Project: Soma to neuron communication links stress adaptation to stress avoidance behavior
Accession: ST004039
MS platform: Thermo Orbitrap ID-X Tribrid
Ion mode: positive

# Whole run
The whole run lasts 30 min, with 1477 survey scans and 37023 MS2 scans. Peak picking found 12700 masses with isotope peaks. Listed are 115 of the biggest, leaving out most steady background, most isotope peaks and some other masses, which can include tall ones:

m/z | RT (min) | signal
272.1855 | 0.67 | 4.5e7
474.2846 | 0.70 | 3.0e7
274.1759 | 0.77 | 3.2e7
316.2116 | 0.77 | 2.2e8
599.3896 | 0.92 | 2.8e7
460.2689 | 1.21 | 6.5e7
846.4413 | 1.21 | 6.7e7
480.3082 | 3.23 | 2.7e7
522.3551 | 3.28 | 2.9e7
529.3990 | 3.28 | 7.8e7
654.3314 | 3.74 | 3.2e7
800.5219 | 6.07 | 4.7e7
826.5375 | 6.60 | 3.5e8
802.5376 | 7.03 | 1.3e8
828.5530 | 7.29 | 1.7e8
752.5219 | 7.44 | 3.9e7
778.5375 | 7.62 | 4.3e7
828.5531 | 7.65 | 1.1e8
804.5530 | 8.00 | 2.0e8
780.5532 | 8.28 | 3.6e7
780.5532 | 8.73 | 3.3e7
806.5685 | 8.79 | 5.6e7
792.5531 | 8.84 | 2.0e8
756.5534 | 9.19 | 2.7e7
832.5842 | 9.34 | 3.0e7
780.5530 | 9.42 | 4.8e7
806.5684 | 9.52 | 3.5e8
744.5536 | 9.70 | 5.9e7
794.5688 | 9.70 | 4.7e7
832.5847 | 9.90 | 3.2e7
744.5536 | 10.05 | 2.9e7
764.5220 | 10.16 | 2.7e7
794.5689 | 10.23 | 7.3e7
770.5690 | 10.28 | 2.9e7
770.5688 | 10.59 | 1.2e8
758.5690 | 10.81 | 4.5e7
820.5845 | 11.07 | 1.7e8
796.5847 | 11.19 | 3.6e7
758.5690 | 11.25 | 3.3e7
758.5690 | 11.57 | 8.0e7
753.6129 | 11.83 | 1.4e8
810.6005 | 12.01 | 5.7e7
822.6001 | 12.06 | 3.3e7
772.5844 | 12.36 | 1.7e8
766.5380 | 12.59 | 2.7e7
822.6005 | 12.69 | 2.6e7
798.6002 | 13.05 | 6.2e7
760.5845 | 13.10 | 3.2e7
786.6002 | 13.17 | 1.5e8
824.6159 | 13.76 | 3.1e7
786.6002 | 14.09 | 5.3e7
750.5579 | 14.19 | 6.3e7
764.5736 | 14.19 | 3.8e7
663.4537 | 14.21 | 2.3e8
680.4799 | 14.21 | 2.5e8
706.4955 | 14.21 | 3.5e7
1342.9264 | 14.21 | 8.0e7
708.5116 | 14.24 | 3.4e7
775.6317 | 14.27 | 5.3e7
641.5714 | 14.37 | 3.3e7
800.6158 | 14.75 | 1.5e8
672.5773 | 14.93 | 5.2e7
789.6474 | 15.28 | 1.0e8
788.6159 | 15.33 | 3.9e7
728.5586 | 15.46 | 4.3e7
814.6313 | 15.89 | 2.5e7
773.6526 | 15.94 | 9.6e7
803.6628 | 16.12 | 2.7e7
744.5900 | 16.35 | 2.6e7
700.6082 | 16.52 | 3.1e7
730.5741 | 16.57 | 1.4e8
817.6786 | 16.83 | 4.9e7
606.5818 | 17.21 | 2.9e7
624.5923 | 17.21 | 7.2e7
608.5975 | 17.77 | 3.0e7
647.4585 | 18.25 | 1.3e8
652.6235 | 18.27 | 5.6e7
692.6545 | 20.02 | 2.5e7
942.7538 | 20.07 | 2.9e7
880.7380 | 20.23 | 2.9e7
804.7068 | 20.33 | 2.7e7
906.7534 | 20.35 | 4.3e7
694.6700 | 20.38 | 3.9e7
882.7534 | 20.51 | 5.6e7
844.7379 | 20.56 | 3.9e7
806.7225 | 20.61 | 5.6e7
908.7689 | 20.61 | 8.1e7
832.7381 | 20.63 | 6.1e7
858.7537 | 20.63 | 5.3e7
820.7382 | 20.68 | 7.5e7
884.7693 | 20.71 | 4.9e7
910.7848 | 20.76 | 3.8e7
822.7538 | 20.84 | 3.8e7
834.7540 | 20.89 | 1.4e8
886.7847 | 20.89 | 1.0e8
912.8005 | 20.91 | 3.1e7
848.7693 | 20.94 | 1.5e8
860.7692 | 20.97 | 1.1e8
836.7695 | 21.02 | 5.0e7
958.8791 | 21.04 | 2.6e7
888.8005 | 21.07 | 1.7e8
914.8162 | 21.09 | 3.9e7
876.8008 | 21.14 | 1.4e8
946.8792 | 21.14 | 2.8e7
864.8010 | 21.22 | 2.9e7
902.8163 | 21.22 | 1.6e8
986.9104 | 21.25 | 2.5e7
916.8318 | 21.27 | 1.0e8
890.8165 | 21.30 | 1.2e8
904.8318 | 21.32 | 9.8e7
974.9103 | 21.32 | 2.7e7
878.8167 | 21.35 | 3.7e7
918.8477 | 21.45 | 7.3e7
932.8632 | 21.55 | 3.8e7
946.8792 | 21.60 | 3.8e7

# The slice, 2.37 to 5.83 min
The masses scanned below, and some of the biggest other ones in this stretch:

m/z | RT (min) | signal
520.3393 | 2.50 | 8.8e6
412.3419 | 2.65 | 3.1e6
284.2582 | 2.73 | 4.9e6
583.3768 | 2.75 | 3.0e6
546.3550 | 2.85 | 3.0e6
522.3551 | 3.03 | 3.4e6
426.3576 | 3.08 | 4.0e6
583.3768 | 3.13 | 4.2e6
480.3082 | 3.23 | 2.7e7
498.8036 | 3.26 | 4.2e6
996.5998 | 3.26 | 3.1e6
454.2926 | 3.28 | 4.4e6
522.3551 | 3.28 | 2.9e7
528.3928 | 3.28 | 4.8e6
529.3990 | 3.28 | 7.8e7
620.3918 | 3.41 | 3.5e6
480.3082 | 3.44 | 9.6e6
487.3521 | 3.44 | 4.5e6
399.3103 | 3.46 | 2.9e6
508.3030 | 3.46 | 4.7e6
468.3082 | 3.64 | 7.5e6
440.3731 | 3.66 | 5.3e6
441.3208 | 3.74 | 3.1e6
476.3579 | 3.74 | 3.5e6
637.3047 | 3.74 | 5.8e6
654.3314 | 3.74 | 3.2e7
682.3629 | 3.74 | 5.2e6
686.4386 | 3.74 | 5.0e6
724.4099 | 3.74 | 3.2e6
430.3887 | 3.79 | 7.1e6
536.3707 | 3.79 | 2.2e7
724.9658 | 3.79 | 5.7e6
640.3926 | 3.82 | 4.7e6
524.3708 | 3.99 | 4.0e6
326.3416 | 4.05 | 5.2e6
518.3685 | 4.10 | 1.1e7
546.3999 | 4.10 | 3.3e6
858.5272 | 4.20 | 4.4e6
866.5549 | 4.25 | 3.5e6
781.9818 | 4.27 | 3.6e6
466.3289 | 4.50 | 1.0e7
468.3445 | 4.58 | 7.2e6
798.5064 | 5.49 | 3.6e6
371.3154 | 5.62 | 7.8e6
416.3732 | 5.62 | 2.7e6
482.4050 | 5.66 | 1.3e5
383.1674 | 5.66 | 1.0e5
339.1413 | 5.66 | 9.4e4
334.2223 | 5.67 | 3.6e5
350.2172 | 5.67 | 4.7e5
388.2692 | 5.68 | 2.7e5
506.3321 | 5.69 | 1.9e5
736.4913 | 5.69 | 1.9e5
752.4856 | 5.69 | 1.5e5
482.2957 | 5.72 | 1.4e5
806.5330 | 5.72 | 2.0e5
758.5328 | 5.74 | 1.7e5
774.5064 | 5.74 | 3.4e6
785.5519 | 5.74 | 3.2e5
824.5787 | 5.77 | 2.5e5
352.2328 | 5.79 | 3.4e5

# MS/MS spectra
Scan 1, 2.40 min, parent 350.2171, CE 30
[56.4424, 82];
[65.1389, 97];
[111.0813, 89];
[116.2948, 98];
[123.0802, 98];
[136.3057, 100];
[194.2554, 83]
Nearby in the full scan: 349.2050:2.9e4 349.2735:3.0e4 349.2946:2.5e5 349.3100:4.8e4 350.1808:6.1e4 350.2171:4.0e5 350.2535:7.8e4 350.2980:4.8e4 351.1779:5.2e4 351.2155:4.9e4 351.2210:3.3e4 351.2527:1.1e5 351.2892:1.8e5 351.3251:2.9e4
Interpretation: Tentative composition C16H32NO7+. A better scan would help confirm this. Much of the strong signal is not assigned to this ion.

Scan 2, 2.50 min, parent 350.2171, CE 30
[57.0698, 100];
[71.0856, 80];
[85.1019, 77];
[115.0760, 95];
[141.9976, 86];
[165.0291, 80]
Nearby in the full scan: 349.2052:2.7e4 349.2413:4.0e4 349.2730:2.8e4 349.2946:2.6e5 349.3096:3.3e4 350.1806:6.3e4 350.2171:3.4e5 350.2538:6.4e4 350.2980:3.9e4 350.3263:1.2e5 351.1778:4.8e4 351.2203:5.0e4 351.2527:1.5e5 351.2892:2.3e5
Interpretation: Tentative composition C16H32NO7+. A better scan would help confirm this.
Peak assignments: 115.0760: C6H11O2+; 85.1019: C6H13+; 71.0856: C5H11+; 57.0698: C4H9+

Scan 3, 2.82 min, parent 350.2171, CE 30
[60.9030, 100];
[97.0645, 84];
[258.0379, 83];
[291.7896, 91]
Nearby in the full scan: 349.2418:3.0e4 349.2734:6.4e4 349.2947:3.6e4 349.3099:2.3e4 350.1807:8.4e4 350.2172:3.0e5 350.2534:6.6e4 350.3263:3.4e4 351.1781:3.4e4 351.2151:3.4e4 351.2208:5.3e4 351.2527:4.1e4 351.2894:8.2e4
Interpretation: Tentative composition C16H32NO7+. A better scan would help confirm this. Much of the strong signal is not assigned to this ion.

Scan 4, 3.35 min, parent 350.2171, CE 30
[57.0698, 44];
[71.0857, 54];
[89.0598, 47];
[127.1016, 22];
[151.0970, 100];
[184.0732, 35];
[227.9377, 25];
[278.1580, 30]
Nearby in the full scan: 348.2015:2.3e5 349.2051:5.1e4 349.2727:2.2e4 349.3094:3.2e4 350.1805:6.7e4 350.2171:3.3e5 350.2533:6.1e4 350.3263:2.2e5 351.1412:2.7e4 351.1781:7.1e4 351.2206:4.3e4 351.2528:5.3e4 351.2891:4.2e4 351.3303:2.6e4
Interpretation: By mass alone: 89.0598 C4H9O2+, 71.0857 C5H11+, 57.0698 C4H9+. Possible markers: 89.0598 (polyethylene glycol unit). No formula scored well. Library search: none. The spectrum may be mixed.

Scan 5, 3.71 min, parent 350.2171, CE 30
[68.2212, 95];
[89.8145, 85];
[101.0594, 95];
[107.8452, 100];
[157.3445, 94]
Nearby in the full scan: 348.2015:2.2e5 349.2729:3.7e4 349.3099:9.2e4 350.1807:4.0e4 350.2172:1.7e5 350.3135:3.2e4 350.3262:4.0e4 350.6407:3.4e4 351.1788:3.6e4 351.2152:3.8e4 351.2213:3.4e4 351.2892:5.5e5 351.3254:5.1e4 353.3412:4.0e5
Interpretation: The ion is C16H32NO7+. A better scan would help confirm this. Much of the strong signal is not assigned to this ion.

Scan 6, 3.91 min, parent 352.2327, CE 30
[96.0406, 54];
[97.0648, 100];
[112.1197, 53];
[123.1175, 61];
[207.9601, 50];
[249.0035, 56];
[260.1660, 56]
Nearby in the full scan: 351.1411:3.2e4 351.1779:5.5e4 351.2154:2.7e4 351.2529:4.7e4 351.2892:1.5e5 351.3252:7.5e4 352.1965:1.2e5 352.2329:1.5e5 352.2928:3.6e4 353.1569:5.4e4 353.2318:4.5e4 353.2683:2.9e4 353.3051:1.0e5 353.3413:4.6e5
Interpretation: The ion is C16H34NO7+. A better scan would help confirm this. The spectrum may be mixed.

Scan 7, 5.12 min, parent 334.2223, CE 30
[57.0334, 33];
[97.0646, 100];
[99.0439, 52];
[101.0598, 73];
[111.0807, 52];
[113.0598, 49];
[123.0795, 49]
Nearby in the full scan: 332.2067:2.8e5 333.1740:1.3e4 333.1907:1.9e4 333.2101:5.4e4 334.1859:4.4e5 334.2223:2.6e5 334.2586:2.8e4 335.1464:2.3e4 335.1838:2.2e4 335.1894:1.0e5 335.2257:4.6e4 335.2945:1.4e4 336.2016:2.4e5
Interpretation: The ion is C16H32NO6+.
Peak assignments: 123.0795: C8H11O+; 113.0598: C6H9O2+; 111.0807: C7H11O+; 101.0598: C5H9O2+; 99.0439: C5H7O2+; 97.0646: C6H9O+; 57.0334: C3H5O+

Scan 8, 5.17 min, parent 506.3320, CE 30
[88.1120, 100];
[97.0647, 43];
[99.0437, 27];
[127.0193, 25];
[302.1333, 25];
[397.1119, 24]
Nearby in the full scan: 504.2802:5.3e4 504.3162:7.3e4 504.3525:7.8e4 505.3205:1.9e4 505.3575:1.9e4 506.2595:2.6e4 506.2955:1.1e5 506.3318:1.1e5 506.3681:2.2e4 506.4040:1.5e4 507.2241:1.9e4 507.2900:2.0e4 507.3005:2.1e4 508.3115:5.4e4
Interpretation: By mass alone: 99.0437 C5H7O2+, 97.0647 C6H9O+, 88.1120 C5H14N+. No formula scored well. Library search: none. The spectrum may be mixed.

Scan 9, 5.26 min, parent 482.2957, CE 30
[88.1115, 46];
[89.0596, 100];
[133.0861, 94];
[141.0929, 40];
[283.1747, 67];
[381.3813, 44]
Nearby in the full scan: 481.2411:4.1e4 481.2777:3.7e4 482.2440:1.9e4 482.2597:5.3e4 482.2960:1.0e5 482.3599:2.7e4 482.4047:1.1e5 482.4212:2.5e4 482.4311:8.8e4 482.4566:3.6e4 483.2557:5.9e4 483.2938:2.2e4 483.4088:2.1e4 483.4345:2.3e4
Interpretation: The ion is C22H44NO10+.
Peak assignments: 283.1747: C12H27O7+ loss of C10H17NO3; 133.0861: C6H13O3+; 89.0596: C4H9O2+; 88.1115: C5H14N+

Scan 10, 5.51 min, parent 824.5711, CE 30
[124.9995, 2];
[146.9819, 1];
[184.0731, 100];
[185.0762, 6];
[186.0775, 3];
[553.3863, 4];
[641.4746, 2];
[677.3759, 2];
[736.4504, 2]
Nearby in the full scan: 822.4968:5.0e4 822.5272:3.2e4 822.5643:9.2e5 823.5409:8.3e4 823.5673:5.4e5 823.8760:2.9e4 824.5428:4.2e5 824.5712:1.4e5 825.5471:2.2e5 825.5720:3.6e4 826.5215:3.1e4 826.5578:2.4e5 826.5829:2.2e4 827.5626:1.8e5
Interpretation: Probably PC 38:6;O, C46H80NO9P, as [M+H]+. What was isolated is the M+2 isotope of that ion. The spectrum may be mixed.

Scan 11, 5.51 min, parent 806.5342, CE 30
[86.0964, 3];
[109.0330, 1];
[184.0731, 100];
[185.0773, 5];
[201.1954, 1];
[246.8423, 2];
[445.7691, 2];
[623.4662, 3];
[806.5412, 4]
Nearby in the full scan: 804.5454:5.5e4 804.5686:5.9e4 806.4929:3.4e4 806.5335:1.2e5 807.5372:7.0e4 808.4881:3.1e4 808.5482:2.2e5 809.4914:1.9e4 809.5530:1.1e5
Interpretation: Tentative composition C45H77NO9P+.
Peak assignments: 184.0731: C5H15NO4P+

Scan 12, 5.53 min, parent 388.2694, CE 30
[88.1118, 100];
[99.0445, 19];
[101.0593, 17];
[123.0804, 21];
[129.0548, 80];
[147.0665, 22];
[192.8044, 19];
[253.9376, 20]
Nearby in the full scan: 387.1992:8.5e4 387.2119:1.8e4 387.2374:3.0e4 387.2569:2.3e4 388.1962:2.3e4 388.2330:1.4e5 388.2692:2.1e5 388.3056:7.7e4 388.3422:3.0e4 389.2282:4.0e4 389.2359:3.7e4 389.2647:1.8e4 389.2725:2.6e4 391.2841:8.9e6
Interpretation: Tentative composition C20H38NO6+. The spectrum may be mixed.
Peak assignments: 129.0548: C6H9O3+; 123.0804: C8H11O+; 101.0593: C5H9O2+; 99.0445: C5H7O2+

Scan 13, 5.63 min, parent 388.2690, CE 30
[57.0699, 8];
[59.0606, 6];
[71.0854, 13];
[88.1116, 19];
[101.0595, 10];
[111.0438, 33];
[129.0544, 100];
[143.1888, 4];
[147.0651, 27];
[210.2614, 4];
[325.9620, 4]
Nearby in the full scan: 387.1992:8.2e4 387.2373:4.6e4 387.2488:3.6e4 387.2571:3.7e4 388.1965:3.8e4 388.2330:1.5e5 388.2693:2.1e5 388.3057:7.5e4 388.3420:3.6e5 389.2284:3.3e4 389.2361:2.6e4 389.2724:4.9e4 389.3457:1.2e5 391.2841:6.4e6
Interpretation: Tentative composition C20H38NO6+. The spectrum may be mixed.
Peak assignments: 147.0651: C6H11O4+; 129.0544: C6H9O3+; 111.0438: C6H7O2+; 101.0595: C5H9O2+; 71.0854: C5H11+; 57.0699: C4H9+

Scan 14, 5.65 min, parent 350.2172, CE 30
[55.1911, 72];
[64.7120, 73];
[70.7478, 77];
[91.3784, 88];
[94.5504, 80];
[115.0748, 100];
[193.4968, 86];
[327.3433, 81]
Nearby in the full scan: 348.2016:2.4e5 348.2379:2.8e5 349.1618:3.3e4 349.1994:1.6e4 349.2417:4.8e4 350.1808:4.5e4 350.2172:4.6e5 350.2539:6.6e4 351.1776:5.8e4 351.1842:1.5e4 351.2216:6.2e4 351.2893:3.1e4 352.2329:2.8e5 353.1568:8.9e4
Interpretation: Tentative composition C16H32NO7+. Another ion of the same compound would help confirm this. Much of the strong signal is not assigned to this ion.

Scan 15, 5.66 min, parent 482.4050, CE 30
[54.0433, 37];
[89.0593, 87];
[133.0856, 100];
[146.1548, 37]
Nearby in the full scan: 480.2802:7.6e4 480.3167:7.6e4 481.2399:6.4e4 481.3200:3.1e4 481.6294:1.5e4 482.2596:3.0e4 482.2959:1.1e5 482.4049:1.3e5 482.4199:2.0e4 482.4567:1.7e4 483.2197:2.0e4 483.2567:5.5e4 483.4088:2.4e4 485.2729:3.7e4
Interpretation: Likely formula C25H52O7 ([M+NH4]+, ion C25H56NO7+). A better scan would help confirm this. The spectrum may be mixed.

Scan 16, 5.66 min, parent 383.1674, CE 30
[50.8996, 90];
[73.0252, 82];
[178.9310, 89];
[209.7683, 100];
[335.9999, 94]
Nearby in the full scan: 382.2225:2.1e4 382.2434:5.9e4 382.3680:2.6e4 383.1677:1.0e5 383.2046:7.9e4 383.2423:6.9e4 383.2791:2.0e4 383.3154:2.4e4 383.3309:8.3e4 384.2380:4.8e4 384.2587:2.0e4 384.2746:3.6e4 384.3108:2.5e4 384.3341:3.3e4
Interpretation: Tentative composition C17H28NaO8+. Another ion of the same compound would help confirm this. The spectrum may be mixed.

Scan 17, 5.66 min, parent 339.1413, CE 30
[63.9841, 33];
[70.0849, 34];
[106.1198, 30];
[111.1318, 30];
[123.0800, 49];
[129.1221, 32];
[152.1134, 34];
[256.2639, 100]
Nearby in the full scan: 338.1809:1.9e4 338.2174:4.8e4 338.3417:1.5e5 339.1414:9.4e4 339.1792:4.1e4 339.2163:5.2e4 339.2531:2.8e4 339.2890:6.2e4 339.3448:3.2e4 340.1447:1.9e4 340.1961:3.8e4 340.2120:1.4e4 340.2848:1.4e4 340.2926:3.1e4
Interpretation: The ion is C15H24NaO7+. Another ion of the same compound would help confirm this. The spectrum may be mixed.

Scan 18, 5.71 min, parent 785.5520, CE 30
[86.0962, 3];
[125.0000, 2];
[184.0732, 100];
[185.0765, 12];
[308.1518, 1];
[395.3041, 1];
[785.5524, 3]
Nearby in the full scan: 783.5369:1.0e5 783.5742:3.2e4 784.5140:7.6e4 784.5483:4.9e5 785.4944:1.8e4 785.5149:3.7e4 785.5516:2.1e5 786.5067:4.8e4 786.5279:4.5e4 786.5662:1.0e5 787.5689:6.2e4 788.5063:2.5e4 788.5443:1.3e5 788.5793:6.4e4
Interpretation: Tentative composition C43H79NO9P+.

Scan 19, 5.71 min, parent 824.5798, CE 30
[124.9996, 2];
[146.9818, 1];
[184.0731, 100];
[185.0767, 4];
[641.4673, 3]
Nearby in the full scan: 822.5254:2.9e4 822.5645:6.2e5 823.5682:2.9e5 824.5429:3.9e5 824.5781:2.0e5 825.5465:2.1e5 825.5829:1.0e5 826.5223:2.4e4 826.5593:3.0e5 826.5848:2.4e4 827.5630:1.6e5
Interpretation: Probably PC 38:5;O, C46H82NO9P, as [M+H]+. The spectrum may be mixed.
Peak assignments: 184.0731: C5H15NO4P+

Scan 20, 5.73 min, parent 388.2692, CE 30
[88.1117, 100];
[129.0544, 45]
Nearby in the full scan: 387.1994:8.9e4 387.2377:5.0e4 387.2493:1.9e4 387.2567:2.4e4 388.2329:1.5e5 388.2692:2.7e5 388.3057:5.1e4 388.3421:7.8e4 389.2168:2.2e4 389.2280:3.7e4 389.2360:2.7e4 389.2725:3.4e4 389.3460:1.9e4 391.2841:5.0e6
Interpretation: The ion is C20H38NO6+. A better scan would help confirm this. The spectrum may be mixed.
Peak assignments: 129.0544: C6H9O3+; 88.1117: C5H14N+

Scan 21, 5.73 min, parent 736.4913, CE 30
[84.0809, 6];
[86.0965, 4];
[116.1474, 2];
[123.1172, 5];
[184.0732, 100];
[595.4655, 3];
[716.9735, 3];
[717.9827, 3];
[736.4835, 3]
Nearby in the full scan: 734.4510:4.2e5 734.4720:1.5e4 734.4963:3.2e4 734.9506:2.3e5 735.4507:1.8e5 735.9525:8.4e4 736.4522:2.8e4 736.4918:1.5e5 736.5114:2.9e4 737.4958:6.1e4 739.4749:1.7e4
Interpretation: Tentative composition C41H71NO8P+.
Peak assignments: 736.4835: precursor; 184.0732: C5H15NO4P+; 123.1172: C9H15+; 84.0809: C5H10N+

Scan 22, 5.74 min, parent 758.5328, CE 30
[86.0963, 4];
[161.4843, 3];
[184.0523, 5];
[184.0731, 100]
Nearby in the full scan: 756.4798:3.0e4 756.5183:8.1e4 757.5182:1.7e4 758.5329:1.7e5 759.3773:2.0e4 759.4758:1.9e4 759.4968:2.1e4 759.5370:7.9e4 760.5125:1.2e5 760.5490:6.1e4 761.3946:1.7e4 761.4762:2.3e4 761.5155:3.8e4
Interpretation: Tentative composition C41H77NO9P+.
Peak assignments: 184.0731: C5H15NO4P+; 86.0963: C5H12N+

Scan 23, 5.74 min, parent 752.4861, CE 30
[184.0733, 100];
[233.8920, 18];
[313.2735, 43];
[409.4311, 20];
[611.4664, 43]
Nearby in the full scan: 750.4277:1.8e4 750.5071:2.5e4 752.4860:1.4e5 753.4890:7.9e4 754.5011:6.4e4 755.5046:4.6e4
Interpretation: Tentative composition C41H71NO9P+. Likely class: Glycerophospholipids.
Peak assignments: 611.4664: C39H63O5+ loss of C2H8NO4P; 313.2735: C19H37O3+; 184.0733: C5H15NO4P+

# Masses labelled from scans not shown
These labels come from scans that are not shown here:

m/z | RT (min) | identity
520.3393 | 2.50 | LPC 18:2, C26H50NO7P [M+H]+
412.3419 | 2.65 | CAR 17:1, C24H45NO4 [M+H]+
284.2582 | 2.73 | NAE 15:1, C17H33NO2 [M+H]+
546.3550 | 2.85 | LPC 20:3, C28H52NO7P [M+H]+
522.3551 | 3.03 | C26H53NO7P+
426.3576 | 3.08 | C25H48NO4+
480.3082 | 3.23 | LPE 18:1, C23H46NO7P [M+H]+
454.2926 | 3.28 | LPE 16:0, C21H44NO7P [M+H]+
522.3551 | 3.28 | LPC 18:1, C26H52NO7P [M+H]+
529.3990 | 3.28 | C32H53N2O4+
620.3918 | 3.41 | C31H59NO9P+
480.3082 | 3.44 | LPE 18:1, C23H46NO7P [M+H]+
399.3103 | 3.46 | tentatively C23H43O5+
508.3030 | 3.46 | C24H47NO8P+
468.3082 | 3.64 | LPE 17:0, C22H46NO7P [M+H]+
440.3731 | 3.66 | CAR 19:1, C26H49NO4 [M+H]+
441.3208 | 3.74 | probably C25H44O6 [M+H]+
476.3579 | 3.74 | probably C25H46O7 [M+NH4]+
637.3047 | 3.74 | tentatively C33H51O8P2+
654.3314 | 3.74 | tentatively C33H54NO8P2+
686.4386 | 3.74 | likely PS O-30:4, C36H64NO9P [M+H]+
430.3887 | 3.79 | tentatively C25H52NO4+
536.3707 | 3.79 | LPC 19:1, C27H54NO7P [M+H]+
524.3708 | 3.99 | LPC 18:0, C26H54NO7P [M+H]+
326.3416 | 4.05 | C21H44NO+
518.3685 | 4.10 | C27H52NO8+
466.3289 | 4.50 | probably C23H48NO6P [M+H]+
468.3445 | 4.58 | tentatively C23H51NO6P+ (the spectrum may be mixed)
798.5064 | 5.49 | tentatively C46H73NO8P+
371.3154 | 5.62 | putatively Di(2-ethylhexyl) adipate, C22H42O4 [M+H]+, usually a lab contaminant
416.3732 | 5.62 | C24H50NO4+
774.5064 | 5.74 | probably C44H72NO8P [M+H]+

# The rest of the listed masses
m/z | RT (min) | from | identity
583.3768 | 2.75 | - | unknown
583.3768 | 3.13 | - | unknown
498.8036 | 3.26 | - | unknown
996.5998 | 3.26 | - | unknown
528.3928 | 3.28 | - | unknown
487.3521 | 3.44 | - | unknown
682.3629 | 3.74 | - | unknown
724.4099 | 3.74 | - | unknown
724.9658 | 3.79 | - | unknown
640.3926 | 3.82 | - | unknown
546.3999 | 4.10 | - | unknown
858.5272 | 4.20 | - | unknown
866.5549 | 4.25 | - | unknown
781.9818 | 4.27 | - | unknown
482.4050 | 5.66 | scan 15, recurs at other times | probably C25H52O7 [M+NH4]+ (the spectrum may be mixed) (perhaps background, or a peak's tail)
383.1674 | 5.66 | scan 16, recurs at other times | tentatively C17H28NaO8+ (the spectrum may be mixed) (perhaps background, or a peak's tail)
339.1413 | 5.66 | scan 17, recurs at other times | probably C15H24NaO7+ (the spectrum may be mixed) (perhaps background, or a peak's tail)
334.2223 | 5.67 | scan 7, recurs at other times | C16H32NO6+ (perhaps background, or a peak's tail)
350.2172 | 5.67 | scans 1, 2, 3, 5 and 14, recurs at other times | tentatively C16H32NO7+ (the spectrum may be mixed) (perhaps background, or a peak's tail)
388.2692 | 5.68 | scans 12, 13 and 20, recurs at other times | tentatively C20H38NO6+ (the spectrum may be mixed) (perhaps background, or a peak's tail)
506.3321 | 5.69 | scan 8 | unknown
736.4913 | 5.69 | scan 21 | tentatively C41H71NO8P+
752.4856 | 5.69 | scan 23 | tentatively C41H71NO9P+
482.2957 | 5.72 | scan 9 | C22H44NO10+
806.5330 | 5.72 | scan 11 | tentatively C45H77NO9P+
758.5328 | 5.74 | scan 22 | tentatively C41H77NO9P+
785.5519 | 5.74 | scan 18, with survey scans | probably an isotope peak of 784.5485
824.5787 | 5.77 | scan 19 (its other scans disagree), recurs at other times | likely PC 38:5;O, C46H82NO9P [M+H]+ (the spectrum may be mixed) (perhaps background, or a peak's tail)
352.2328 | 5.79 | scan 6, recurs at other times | probably C16H34NO7+ (the spectrum may be mixed) (perhaps background, or a peak's tail)